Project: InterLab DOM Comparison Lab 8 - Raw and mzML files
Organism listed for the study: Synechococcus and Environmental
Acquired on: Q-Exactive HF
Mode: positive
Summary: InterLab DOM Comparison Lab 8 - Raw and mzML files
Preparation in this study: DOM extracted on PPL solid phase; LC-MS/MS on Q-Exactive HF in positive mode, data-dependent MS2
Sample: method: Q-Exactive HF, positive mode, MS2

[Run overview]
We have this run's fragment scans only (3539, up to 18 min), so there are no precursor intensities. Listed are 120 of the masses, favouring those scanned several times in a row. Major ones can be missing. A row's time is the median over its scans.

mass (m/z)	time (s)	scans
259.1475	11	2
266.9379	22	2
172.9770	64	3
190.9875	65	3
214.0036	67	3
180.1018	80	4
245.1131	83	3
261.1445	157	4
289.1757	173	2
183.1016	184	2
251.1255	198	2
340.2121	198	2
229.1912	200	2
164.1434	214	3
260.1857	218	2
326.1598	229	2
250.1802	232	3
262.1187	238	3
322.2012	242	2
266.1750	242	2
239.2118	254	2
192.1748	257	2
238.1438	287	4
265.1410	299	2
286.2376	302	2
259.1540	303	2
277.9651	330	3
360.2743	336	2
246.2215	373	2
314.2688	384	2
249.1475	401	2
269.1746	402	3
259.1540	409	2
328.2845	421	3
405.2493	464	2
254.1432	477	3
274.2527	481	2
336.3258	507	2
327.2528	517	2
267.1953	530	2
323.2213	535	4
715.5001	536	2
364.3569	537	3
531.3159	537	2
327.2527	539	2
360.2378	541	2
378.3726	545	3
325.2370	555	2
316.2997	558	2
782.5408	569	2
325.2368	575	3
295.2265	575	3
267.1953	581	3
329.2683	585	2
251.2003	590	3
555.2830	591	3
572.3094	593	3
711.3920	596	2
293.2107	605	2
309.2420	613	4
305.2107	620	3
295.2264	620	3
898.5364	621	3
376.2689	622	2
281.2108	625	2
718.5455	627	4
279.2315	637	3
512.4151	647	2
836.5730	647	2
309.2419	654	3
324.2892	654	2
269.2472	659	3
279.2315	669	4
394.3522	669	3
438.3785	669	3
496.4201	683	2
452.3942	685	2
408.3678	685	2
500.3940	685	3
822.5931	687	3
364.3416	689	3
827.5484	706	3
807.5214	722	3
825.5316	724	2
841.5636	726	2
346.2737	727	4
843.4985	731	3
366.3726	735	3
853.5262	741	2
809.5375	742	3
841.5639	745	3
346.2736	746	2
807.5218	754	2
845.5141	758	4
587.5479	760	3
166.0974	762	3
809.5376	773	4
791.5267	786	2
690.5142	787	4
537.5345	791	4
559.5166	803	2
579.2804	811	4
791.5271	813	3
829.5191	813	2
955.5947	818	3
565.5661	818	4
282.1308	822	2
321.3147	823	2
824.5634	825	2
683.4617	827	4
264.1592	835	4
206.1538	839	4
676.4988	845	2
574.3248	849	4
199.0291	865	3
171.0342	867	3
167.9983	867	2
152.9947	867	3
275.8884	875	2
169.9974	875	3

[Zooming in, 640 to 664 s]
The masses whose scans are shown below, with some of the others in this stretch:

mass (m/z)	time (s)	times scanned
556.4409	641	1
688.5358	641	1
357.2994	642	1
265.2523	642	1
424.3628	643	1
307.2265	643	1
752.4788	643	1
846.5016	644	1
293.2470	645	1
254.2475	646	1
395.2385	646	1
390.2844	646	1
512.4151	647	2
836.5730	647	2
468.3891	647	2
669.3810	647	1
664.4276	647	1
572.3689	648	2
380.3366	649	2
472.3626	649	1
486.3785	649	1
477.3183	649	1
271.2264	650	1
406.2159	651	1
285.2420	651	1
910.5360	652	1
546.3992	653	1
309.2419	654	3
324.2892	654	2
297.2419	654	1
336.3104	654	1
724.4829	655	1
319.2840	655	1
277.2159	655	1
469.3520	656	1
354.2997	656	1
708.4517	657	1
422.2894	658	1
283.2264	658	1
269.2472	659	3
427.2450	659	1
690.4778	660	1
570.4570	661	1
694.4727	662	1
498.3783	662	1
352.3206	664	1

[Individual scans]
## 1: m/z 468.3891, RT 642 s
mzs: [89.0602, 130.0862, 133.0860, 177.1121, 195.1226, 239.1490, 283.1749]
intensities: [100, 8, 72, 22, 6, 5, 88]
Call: C24H54NO7+; most likely C24H50O7 as [M+NH4]+. No structure assigned. Likely class: Organooxygen compounds.
Chance of each structure for C24H50O7 [M+NH4]+: Hexaethylene glycol monododecyl ether, CCCCCCCCCCCCOCCOCCOCCOCCOCCOCCO, p=38%; CCCCCCCCCCC(C)OCCOCCOCCOCCOCCOCCO (in silico), p=5%; other, p=57%
Peak formulas, by exact mass: 195.1226: C8H19O5+; 239.1490: C10H23O6+; 283.1749: C12H27O7+

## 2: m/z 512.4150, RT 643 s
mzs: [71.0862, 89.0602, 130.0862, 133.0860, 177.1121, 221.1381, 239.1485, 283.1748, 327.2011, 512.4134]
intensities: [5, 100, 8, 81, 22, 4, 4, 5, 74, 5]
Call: Composition C26H58NO8+; not identified further.
Peak formulas, by exact mass: 71.0862: C5H11+; 89.0602: C4H9O2+; 133.0860: C6H13O3+; 177.1121: C8H17O4+; 221.1381: C10H21O5+; 239.1485: C10H23O6+; 283.1748: C12H27O7+; 327.2011: C14H31O8+; 512.4134: C26H58NO8+ precursor

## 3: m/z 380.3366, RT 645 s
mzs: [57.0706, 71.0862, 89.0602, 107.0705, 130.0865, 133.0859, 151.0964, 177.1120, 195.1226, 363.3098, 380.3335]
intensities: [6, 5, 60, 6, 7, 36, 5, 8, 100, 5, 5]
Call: Tentatively 3,6,9,12-Tetraoxatetracosan-1-ol, CCCCCCCCCCCCOCCOCCOCCOCCO or a related isomer (C20H42O5, [M+NH4]+). Likely class: Organooxygen compounds.
Peak formulas, by exact mass: 57.0706: C4H9+; 71.0862: C5H11+; 107.0705: C4H11O3+; 151.0964: C6H15O4+; 195.1226: C8H19O5+; 380.3335: C20H46NO5+ precursor

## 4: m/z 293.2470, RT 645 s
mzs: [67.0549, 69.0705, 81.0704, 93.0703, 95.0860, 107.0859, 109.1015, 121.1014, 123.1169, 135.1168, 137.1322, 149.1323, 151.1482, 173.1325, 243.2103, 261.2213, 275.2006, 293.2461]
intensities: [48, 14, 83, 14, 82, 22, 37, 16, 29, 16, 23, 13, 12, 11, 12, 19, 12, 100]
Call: C19H32O2, seen as [M+H]+: FA 18:3 methyl ester. The chain is known only by its carbons and double bonds.
Peak formulas, by exact mass: 67.0549: C5H7+; 69.0705: C5H9+; 81.0704: C6H9+; 93.0703: C7H9+; 95.0860: C7H11+; 107.0859: C8H11+; 109.1015: C8H13+; 121.1014: C9H13+; 123.1169: C9H15+; 135.1168: C10H15+; 137.1322: C10H17+; 149.1323: C11H17+; 151.1482: C11H19+; 261.2213: C18H29O+ (loss of CH4O); 293.2461: C19H33O2+ precursor

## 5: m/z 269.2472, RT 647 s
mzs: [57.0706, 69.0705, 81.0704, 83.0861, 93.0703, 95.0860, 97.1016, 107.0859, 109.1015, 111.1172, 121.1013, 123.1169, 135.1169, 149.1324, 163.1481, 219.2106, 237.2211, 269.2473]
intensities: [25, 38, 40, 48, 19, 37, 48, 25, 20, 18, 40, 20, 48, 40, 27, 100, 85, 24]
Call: Composition C17H33O2+; not identified further. Likely class: Fatty Acyls.
Peak formulas, by exact mass: 57.0706: C4H9+; 69.0705: C5H9+; 81.0704: C6H9+; 83.0861: C6H11+; 93.0703: C7H9+; 95.0860: C7H11+; 97.1016: C7H13+; 107.0859: C8H11+; 109.1015: C8H13+; 111.1172: C8H15+; 121.1013: C9H13+; 123.1169: C9H15+; 135.1169: C10H15+; 219.2106: C16H27+; 237.2211: C16H29O+ (loss of CH4O); 269.2473: C17H33O2+ precursor

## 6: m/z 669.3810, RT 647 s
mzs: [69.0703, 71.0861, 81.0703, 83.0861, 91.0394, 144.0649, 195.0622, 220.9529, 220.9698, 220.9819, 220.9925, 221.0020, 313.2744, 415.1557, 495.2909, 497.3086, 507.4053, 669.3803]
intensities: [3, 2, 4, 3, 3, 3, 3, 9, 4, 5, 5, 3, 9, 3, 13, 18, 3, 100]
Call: No confident formula. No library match.

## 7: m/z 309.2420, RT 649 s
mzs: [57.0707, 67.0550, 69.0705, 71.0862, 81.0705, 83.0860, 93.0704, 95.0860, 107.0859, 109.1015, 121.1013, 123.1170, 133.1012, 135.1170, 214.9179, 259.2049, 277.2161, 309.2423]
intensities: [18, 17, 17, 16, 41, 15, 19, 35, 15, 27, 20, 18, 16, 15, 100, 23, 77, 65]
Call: Composition C19H33O3+; not identified further. Likely class: Fatty Acyls.
Peak formulas, by exact mass: 57.0707: C4H9+; 67.0550: C5H7+; 69.0705: C5H9+; 71.0862: C5H11+; 81.0705: C6H9+; 83.0860: C6H11+; 93.0704: C7H9+; 95.0860: C7H11+; 107.0859: C8H11+; 109.1015: C8H13+; 121.1013: C9H13+; 123.1170: C9H15+; 133.1012: C10H13+; 135.1170: C10H15+; 277.2161: C18H29O2+ (loss of CH4O); 309.2423: C19H33O3+ precursor

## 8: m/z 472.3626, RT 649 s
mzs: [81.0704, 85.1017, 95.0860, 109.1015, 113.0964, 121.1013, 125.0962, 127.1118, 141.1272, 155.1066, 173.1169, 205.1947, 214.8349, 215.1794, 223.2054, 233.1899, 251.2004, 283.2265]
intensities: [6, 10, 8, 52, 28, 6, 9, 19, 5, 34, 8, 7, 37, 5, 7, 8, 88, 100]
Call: C26H50NO6+; most likely C26H46O6 as [M+NH4]+. No structure assigned.
Peak formulas, by exact mass: 81.0704: C6H9+; 85.1017: C6H13+; 95.0860: C7H11+; 109.1015: C8H13+; 113.0964: C7H13O+; 121.1013: C9H13+; 125.0962: C8H13O+; 127.1118: C8H15O+; 141.1272: C9H17O+; 155.1066: C9H15O2+; 173.1169: C9H17O3+; 205.1947: C15H25+; 215.1794: C16H23+; 223.2054: C15H27O+; 233.1899: C16H25O+; 251.2004: C16H27O2+; 283.2265: C17H31O3+

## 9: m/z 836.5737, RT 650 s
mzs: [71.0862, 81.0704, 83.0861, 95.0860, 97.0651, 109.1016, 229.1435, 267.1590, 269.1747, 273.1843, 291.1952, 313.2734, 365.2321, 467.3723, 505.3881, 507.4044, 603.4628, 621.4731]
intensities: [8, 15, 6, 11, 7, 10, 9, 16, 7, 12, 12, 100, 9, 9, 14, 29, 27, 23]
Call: No confident formula. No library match.

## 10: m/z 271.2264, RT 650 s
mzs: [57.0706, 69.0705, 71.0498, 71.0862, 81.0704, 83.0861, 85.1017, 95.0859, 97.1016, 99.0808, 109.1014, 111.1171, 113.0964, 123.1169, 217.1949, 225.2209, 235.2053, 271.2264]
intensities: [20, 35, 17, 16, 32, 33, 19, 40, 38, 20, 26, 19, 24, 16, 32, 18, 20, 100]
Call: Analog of FA 16:1; mass difference +15.9949, +O. Likely C16H30O3, observed as [M+H]+. Most simply an extra oxygen (hydroxylated or oxidized form), position undetermined. The formula is firmer than the structure.
Peak formulas, by exact mass: 57.0706: C4H9+; 69.0705: C5H9+; 71.0498: C4H7O+; 71.0862: C5H11+; 81.0704: C6H9+; 83.0861: C6H11+; 85.1017: C6H13+; 95.0859: C7H11+; 97.1016: C7H13+; 99.0808: C6H11O+; 109.1014: C8H13+; 111.1171: C8H15+; 113.0964: C7H13O+; 123.1169: C9H15+; 235.2053: C16H27O+ (loss of 2 H2O); 271.2264: C16H31O3+ precursor

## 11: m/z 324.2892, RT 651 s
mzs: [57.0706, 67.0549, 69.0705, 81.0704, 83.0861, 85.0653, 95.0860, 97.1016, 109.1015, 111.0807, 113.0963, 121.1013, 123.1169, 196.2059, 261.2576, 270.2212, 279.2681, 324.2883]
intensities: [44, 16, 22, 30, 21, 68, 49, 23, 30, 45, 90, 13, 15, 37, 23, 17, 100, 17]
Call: Composition C20H38NO2+; not identified further.
Peak formulas, by exact mass: 57.0706: C4H9+; 67.0549: C5H7+; 69.0705: C5H9+; 81.0704: C6H9+; 83.0861: C6H11+; 85.0653: C5H9O+; 95.0860: C7H11+; 97.1016: C7H13+; 109.1015: C8H13+; 111.0807: C7H11O+; 113.0963: C7H13O+; 121.1013: C9H13+; 123.1169: C9H15+; 196.2059: C13H26N+; 261.2576: C19H33+ (loss of CH5NO2); 279.2681: C19H35O+ (loss of CH3NO); 324.2883: C20H38NO2+ precursor

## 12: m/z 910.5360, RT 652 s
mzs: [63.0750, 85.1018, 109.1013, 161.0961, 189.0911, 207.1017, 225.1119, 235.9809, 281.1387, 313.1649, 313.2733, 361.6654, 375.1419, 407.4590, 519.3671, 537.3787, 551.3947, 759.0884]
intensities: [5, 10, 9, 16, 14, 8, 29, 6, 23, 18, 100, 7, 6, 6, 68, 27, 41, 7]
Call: No confident formula. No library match.

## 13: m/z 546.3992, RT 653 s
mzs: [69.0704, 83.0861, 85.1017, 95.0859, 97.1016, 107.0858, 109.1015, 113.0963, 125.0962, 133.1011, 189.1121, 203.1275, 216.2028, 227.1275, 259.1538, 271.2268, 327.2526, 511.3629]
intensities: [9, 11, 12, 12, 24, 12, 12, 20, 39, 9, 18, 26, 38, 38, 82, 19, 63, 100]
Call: C29H56NO8+; most likely C29H52O8 as [M+NH4]+. No structure assigned.
Peak formulas, by exact mass: 69.0704: C5H9+; 83.0861: C6H11+; 85.1017: C6H13+; 95.0859: C7H11+; 97.1016: C7H13+; 107.0858: C8H11+; 109.1015: C8H13+; 113.0963: C7H13O+; 125.0962: C8H13O+; 133.1011: C10H13+; 189.1121: C9H17O4+; 203.1275: C10H19O4+; 227.1275: C12H19O4+; 259.1538: C13H23O5+; 271.2268: C16H31O3+; 327.2526: C19H35O4+; 511.3629: C29H51O7+ (loss of H2O + NH3)

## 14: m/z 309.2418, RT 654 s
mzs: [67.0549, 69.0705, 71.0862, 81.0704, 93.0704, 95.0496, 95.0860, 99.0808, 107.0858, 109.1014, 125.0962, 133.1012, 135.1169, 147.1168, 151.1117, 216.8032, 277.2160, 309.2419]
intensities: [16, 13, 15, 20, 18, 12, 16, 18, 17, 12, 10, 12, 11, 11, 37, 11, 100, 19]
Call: Composition C19H33O3+; not identified further.
Peak formulas, by exact mass: 67.0549: C5H7+; 69.0705: C5H9+; 71.0862: C5H11+; 81.0704: C6H9+; 93.0704: C7H9+; 95.0496: C6H7O+; 95.0860: C7H11+; 99.0808: C6H11O+; 107.0858: C8H11+; 109.1014: C8H13+; 125.0962: C8H13O+; 133.1012: C10H13+; 135.1169: C10H15+; 147.1168: C11H15+; 151.1117: C10H15O+; 277.2160: C18H29O2+ (loss of CH4O); 309.2419: C19H33O3+ precursor

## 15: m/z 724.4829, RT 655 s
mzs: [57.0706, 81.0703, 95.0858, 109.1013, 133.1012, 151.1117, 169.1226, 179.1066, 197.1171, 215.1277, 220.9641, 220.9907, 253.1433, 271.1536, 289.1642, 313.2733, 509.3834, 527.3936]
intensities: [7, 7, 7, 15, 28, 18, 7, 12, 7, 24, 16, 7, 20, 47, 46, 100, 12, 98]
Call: Tentatively the lipid MGDG 27:1;O3 (C36H66O13, [M+NH4]+).
Peak formulas, by exact mass: 57.0706: C4H9+; 81.0703: C6H9+; 95.0858: C7H11+; 109.1013: C8H13+; 133.1012: C10H13+; 151.1117: C10H15O+; 169.1226: C10H17O2+; 179.1066: C11H15O2+; 197.1171: C11H17O3+; 215.1277: C11H19O4+; 253.1433: C14H21O4+; 271.1536: C14H23O5+; 313.2733: C19H37O3+; 527.3936: C30H55O7+

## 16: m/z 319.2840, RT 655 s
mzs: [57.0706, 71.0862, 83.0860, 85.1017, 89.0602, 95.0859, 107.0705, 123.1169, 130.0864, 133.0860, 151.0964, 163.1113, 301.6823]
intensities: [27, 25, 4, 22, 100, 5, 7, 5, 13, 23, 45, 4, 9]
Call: [M+H]+, C18H38O4, CCCCCCCCCCCCOCCOCCOCCO, Triethylene Glycol Monododecyl Ether [level 2] Chain, branch and double-bond positions are not determined.
Peak formulas, by exact mass: 57.0706: C4H9+; 71.0862: C5H11+; 85.1017: C6H13+; 107.0705: C4H11O3+; 151.0964: C6H15O4+

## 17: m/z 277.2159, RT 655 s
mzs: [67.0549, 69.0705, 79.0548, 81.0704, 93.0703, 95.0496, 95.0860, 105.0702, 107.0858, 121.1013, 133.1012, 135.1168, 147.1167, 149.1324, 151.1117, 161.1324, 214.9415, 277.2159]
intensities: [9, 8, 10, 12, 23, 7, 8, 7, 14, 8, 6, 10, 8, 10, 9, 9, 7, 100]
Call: Composition C18H29O2+; not identified further.
Peak formulas, by exact mass: 67.0549: C5H7+; 69.0705: C5H9+; 79.0548: C6H7+; 81.0704: C6H9+; 93.0703: C7H9+; 95.0496: C6H7O+; 95.0860: C7H11+; 105.0702: C8H9+; 107.0858: C8H11+; 121.1013: C9H13+; 133.1012: C10H13+; 135.1168: C10H15+; 147.1167: C11H15+; 149.1324: C11H17+; 151.1117: C10H15O+; 161.1324: C12H17+; 277.2159: C18H29O2+ precursor

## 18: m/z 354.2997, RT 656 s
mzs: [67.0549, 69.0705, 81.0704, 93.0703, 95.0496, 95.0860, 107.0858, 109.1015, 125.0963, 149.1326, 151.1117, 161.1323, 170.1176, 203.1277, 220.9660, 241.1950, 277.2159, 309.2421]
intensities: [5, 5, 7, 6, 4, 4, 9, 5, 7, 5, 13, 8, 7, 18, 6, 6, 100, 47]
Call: Composition C21H40NO3+; not identified further.
Peak formulas, by exact mass: 67.0549: C5H7+; 69.0705: C5H9+; 81.0704: C6H9+; 93.0703: C7H9+; 95.0496: C6H7O+; 95.0860: C7H11+; 107.0858: C8H11+; 109.1015: C8H13+; 125.0963: C8H13O+; 149.1326: C11H17+; 151.1117: C10H15O+; 161.1323: C12H17+; 170.1176: C9H16NO2+; 241.1950: C18H25+; 277.2159: C18H29O2+; 309.2421: C19H33O3+ (loss of C2H7N)

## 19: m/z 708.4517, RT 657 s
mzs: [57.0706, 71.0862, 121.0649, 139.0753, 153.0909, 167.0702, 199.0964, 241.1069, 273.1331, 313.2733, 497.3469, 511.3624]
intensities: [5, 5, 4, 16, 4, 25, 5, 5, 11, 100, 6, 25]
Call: C35H66NO13+; most likely C35H62O13 as [M+NH4]+. No structure assigned.
Peak formulas, by exact mass: 57.0706: C4H9+; 71.0862: C5H11+; 121.0649: C8H9O+; 139.0753: C8H11O2+; 153.0909: C9H13O2+; 167.0702: C9H11O3+; 199.0964: C10H15O4+; 241.1069: C12H17O5+; 273.1331: C13H21O6+; 313.2733: C19H37O3+; 497.3469: C28H49O7+; 511.3624: C29H51O7+

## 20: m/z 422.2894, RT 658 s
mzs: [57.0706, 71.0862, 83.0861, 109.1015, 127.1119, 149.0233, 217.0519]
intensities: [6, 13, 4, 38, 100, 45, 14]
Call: Composition C24H40NO5+; not identified further.
Peak formulas, by exact mass: 57.0706: C4H9+; 71.0862: C5H11+; 83.0861: C6H11+; 109.1015: C8H13+; 127.1119: C8H15O+; 149.0233: C8H5O3+

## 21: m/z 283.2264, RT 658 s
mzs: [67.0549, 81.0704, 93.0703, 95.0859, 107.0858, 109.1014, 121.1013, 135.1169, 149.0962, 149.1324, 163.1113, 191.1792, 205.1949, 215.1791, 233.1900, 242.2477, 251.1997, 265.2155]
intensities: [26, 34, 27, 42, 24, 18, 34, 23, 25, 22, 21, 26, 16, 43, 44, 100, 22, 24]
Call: Composition C17H31O3+; not identified further.
Peak formulas, by exact mass: 67.0549: C5H7+; 81.0704: C6H9+; 93.0703: C7H9+; 95.0859: C7H11+; 107.0858: C8H11+; 109.1014: C8H13+; 121.1013: C9H13+; 135.1169: C10H15+; 149.0962: C10H13O+; 149.1324: C11H17+; 191.1792: C14H23+ (loss of C3H8O3); 205.1949: C15H25+ (loss of C2H6O3); 215.1791: C16H23+; 233.1900: C16H25O+

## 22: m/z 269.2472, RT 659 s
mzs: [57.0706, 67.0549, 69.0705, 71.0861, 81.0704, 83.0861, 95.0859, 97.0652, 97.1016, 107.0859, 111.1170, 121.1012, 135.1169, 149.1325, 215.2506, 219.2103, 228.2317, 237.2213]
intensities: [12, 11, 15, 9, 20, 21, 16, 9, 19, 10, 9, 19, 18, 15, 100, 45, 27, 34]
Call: Composition C17H33O2+; not identified further. Likely class: Fatty Acyls.
Peak formulas, by exact mass: 57.0706: C4H9+; 67.0549: C5H7+; 69.0705: C5H9+; 71.0861: C5H11+; 81.0704: C6H9+; 83.0861: C6H11+; 95.0859: C7H11+; 97.0652: C6H9O+; 97.1016: C7H13+; 107.0859: C8H11+; 111.1170: C8H15+; 121.1012: C9H13+; 135.1169: C10H15+; 219.2103: C16H27+; 237.2213: C16H29O+ (loss of CH4O)

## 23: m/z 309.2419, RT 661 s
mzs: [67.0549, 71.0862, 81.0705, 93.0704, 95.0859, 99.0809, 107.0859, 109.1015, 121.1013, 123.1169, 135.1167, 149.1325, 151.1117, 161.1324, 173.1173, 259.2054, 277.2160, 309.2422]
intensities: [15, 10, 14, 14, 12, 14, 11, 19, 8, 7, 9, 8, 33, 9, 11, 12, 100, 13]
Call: Likely the lipid FA 18:3;O methyl ester (C19H32O3, [M+H]+).
Peak formulas, by exact mass: 67.0549: C5H7+; 71.0862: C5H11+; 81.0705: C6H9+; 93.0704: C7H9+; 95.0859: C7H11+; 99.0809: C6H11O+; 107.0859: C8H11+; 109.1015: C8H13+; 121.1013: C9H13+; 123.1169: C9H15+; 135.1167: C10H15+; 149.1325: C11H17+; 151.1117: C10H15O+; 161.1324: C12H17+; 173.1173: C9H17O3+; 259.2054: C18H27O+; 277.2160: C18H29O2+ (loss of CH4O); 309.2422: C19H33O3+ precursor

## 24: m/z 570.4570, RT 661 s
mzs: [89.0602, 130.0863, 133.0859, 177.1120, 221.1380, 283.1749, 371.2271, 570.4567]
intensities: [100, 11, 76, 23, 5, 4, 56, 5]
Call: C29H64NO9+; most likely C29H60O9 as [M+NH4]+. No structure assigned.
Chance of each structure for C29H60O9 [M+NH4]+: CCCCCCCCCCCC(C)OCCOCCOCCOCCOCCOCCOCCOCCO, p=26%; CCCCCCCCCCCCCOCCOCCOCCOCCOCCOCCOCCOCCO, p=14%; CCCCCCCCCCC(CC)OCCOCCOCCOCCOCCOCCOCCOCCO (in silico), p=4%; CCCCCCC(CCCCCC)OCCOCCOCCOCCOCCOCCOCCOCCO (in silico), p=3%; other, p=53%
Peak formulas, by exact mass: 89.0602: C4H9O2+; 133.0859: C6H13O3+; 177.1120: C8H17O4+; 221.1380: C10H21O5+; 283.1749: C12H27O7+; 371.2271: C16H35O9+; 570.4567: C29H64NO9+ precursor

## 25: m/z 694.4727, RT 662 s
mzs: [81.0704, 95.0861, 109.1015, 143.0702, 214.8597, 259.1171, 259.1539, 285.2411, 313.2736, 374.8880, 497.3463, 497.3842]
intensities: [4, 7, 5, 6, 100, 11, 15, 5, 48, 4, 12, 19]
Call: No confident formula. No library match.

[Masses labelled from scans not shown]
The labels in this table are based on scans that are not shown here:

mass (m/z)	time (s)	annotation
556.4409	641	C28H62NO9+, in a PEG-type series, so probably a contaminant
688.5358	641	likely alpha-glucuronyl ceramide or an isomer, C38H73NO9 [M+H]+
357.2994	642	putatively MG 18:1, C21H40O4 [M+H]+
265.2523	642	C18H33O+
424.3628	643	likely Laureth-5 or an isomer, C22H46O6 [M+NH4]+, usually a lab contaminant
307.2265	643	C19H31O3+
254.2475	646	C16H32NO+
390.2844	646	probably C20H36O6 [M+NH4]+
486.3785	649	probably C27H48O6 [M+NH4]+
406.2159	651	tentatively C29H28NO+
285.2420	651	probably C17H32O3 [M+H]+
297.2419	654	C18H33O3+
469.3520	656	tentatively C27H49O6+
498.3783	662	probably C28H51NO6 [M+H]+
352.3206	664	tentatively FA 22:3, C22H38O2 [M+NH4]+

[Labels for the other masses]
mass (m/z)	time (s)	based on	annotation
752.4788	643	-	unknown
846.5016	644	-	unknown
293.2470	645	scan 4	putatively FA 18:3 methyl ester, C19H32O2 [M+H]+
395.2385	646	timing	probably [M+Na]+ of the molecule that gives 390.2844 (C20H36O6)
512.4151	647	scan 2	C26H58NO8+, in a PEG-type series, so probably a contaminant
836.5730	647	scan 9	unknown
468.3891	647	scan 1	probably C24H50O7 [M+NH4]+, in a PEG-type series, so probably a contaminant
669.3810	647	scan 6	unknown
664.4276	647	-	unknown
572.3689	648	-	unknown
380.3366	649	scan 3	tentatively 3,6,9,12-Tetraoxatetracosan-1-ol or an isomer, C20H42O5 [M+NH4]+, usually a lab contaminant
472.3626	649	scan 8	probably C26H46O6 [M+NH4]+
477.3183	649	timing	probably [M+Na]+ of the molecule that gives 472.3626 (C26H46O6)
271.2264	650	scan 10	probably C16H30O3 [M+H]+
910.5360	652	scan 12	unknown
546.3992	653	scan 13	probably C29H52O8 [M+NH4]+
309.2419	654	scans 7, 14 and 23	likely FA 18:3;O methyl ester, C19H32O3 [M+H]+
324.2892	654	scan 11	C20H38NO2+
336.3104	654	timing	probably [M+NH4]+ of the molecule that gives 319.2840 (putatively Triethylene Glycol Monododecyl Ether or an isomer), usually a lab contaminant
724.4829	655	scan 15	tentatively MGDG 27:1;O3, C36H66O13 [M+NH4]+
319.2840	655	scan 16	putatively Triethylene Glycol Monododecyl Ether or an isomer, C18H38O4 [M+H]+, usually a lab contaminant
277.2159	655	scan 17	C18H29O2+
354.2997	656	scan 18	C21H40NO3+
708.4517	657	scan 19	probably C35H62O13 [M+NH4]+
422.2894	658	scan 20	C24H40NO5+
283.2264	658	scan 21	C17H31O3+
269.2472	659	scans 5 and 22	C17H33O2+
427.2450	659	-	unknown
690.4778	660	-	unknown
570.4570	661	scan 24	probably C29H60O9 [M+NH4]+, in a PEG-type series, so probably a contaminant
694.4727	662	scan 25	unknown

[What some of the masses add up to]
- At 646 s, 2 masses probably come from one molecule, C20H36O6: 390.2844 [M+NH4]+ and 395.2385 [M+Na]+.
- At 649 s, 2 masses probably come from one molecule, C26H46O6: 472.3626 [M+NH4]+ and 477.3183 [M+Na]+.
- At 655 s, 2 masses probably come from one molecule, putatively Triethylene Glycol Monododecyl Ether or an isomer (C18H38O4), usually a lab contaminant: 319.2840 [M+H]+ and 336.3104 [M+NH4]+.